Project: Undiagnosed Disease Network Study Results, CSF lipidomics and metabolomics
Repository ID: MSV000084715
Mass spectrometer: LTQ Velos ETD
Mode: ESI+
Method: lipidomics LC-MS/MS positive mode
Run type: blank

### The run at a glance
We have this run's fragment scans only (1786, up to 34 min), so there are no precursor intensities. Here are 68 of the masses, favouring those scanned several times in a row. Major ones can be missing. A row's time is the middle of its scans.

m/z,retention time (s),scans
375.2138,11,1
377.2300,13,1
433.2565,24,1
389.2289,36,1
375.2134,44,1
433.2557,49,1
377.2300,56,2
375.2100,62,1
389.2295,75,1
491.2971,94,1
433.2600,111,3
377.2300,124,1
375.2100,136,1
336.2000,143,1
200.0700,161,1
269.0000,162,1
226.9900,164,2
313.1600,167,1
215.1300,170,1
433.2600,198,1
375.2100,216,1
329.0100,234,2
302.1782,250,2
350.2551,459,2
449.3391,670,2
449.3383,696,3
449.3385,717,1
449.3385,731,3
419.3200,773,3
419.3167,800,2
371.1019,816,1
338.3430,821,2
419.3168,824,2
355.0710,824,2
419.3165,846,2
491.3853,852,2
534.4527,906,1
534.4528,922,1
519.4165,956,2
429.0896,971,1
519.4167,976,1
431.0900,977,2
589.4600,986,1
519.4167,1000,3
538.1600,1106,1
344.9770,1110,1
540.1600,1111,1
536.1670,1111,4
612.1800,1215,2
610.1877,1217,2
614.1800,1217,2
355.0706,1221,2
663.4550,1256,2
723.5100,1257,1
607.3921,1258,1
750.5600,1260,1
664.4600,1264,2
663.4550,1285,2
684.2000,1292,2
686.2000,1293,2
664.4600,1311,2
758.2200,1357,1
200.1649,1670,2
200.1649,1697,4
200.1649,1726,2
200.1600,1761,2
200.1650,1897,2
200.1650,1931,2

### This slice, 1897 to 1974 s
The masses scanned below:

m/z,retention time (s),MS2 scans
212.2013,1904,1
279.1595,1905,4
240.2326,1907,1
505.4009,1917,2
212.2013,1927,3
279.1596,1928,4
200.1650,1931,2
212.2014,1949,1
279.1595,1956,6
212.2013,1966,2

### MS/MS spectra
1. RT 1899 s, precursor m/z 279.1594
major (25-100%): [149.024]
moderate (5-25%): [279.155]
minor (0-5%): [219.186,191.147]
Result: Likely formula C16H22O4 ([M+H]+, ion C16H23O4+). Confidence 0.75. Class: Benzene and substituted derivatives.
Peaks:
149.024 = C8H5O3+
Possible structures for C16H22O4 [M+H]+ (probability):
0.26 Diisobutyl phthalate, CC(C)COC(=O)c1ccccc1C(=O)OCC(C)C
0.05 Dibutyl phthalate, CCCCOC(=O)c1ccccc1C(=O)OCCCC
0.05 Octyl hydrogen phthalate, CCCCCCCCOC(=O)c1ccccc1C(=O)O
0.64 none of these

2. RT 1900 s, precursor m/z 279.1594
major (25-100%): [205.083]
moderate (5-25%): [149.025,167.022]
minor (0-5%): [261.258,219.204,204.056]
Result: Tentative composition C16H23O4+. This scan alone may not settle the call. Some main peaks are unassigned, so the spectrum may be mixed.

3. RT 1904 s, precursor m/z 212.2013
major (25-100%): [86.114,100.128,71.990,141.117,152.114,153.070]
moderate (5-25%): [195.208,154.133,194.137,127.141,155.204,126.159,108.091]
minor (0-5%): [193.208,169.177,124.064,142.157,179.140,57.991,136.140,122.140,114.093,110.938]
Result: Tentative composition C13H26NO+. This scan alone may not settle the call. Some main peaks are unassigned, so the spectrum may be mixed.

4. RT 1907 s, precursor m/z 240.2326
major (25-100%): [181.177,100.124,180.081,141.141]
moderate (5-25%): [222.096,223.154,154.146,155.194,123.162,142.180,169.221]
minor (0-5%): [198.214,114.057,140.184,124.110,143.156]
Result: Tentative composition C15H30NO+. This scan alone may not settle the call.

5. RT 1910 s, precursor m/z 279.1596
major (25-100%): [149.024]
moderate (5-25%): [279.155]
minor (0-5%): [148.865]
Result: Likely formula C16H22O4 ([M+H]+, ion C16H23O4+). Confidence 0.77.
Peaks:
149.024 = C8H5O3+
Possible structures for C16H22O4 [M+H]+ (probability):
0.26 Dibutyl phthalate, CCCCOC(=O)c1ccccc1C(=O)OCCCC
0.05 Octyl hydrogen phthalate, CCCCCCCCOC(=O)c1ccccc1C(=O)O
0.05 Diisobutyl phthalate, CC(C)COC(=O)c1ccccc1C(=O)OCC(C)C
0.64 none of these

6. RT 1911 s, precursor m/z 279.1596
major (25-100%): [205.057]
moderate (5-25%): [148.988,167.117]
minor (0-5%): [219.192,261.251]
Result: Ion formula C16H23O4+; adduct and structure open. This scan alone may not settle the call. Some main peaks are unassigned, so the spectrum may be mixed.

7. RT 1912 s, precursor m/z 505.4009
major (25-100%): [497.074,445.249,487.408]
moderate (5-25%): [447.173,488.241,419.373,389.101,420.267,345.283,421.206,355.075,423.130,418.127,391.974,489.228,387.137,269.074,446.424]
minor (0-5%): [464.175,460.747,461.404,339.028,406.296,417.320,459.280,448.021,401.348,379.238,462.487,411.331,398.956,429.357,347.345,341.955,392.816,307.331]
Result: Tentative composition C30H53N2O4+. This scan alone may not settle the call.

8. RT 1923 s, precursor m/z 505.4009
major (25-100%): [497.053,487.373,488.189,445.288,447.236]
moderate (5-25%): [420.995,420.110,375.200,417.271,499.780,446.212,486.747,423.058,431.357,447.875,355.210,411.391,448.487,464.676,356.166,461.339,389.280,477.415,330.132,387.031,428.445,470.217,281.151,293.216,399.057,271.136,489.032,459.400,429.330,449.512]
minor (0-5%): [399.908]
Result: Tentative composition C30H53N2O4+. This scan alone may not settle the call.

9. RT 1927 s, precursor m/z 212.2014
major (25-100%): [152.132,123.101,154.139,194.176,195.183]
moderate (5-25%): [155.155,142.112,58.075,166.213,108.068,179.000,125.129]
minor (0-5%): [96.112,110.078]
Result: Tentative composition C13H26NO+. This scan alone may not settle the call.

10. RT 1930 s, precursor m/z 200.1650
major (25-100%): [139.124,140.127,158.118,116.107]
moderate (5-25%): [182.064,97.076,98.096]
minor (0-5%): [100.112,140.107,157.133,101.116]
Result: Precursor loses C3H6 to 158.118. Small ions: 139.124 C8H15N2+, 98.096 C6H12N+.

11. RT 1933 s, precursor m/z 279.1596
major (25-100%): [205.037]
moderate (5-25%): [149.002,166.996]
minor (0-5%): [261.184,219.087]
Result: Ion formula C16H23O4+; adduct and structure open. This scan alone may not settle the call. Some main peaks are unassigned, so the spectrum may be mixed.

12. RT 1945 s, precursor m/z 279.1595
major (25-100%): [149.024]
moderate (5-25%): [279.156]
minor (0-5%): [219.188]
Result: Likely formula C16H22O4 ([M+H]+, ion C16H23O4+). Confidence 0.78.
Peaks:
149.024 = C8H5O3+
279.156 = precursor
Possible structures for C16H22O4 [M+H]+ (probability):
0.25 Octyl hydrogen phthalate, CCCCCCCCOC(=O)c1ccccc1C(=O)O
0.05 Diisobutyl phthalate, CC(C)COC(=O)c1ccccc1C(=O)OCC(C)C
0.05 Dibutyl phthalate, CCCCOC(=O)c1ccccc1C(=O)OCCCC
0.65 none of these

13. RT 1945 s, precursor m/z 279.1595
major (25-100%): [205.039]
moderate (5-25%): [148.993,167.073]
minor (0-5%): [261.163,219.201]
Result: Ion formula C16H23O4+; adduct and structure open. This scan alone may not settle the call. Some main peaks are unassigned, so the spectrum may be mixed.

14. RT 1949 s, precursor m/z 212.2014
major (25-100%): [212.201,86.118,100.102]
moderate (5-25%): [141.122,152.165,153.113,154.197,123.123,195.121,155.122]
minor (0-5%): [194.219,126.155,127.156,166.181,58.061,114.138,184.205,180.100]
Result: Tentative composition C13H26NO+. This scan alone may not settle the call.

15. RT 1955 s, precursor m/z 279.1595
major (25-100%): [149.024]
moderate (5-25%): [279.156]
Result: Likely formula C16H22O4 ([M+H]+, ion C16H23O4+). Confidence 0.79. Class: Benzene and substituted derivatives.
Peaks:
149.024 = C8H5O3+
Possible structures for C16H22O4 [M+H]+ (probability):
0.26 Dibutyl phthalate, CCCCOC(=O)c1ccccc1C(=O)OCCCC
0.05 Diisobutyl phthalate, CC(C)COC(=O)c1ccccc1C(=O)OCC(C)C
0.05 Octyl hydrogen phthalate, CCCCCCCCOC(=O)c1ccccc1C(=O)O
0.64 none of these

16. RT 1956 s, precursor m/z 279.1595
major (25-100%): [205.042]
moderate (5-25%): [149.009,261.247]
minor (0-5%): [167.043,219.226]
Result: Ion formula C16H23O4+; adduct and structure open. This scan alone may not settle the call. Some main peaks are unassigned, so the spectrum may be mixed.

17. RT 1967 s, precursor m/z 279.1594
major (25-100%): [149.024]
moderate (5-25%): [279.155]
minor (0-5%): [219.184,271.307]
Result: Likely formula C16H22O4 ([M+H]+, ion C16H23O4+). Confidence 0.73. Class: Benzene and substituted derivatives.
Peaks:
149.024 = C8H5O3+
Possible structures for C16H22O4 [M+H]+ (probability):
0.26 Diisobutyl phthalate, CC(C)COC(=O)c1ccccc1C(=O)OCC(C)C
0.06 Dibutyl phthalate, CCCCOC(=O)c1ccccc1C(=O)OCCCC
0.05 Octyl hydrogen phthalate, CCCCCCCCOC(=O)c1ccccc1C(=O)O
0.63 none of these

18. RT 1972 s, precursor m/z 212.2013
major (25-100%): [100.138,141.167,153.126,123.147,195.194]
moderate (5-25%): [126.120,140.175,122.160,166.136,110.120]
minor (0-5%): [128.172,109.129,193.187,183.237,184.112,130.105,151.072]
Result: Tentative composition C13H26NO+. This scan alone may not settle the call.

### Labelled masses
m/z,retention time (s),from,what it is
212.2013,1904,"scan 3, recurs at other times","tentatively C13H26NO+ (the spectrum may be mixed) (perhaps background, or a peak's tail)"
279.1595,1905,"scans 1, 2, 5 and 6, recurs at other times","probably C16H22O4 [M+H]+ (perhaps background, or a peak's tail)"
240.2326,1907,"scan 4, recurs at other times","tentatively C15H30NO+ (perhaps background, or a peak's tail)"
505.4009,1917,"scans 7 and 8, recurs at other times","tentatively C30H53N2O4+ (perhaps background, or a peak's tail)"
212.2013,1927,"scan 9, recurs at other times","tentatively C13H26NO+ (perhaps background, or a peak's tail)"
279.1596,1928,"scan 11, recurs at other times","probably C16H23O4+ (the spectrum may be mixed) (perhaps background, or a peak's tail)"
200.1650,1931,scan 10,unknown
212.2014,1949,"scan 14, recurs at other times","tentatively C13H26NO+ (perhaps background, or a peak's tail)"
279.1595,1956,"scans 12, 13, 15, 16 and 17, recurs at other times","probably C16H22O4 [M+H]+ (perhaps background, or a peak's tail)"
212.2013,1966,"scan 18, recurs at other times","tentatively C13H26NO+ (perhaps background, or a peak's tail)"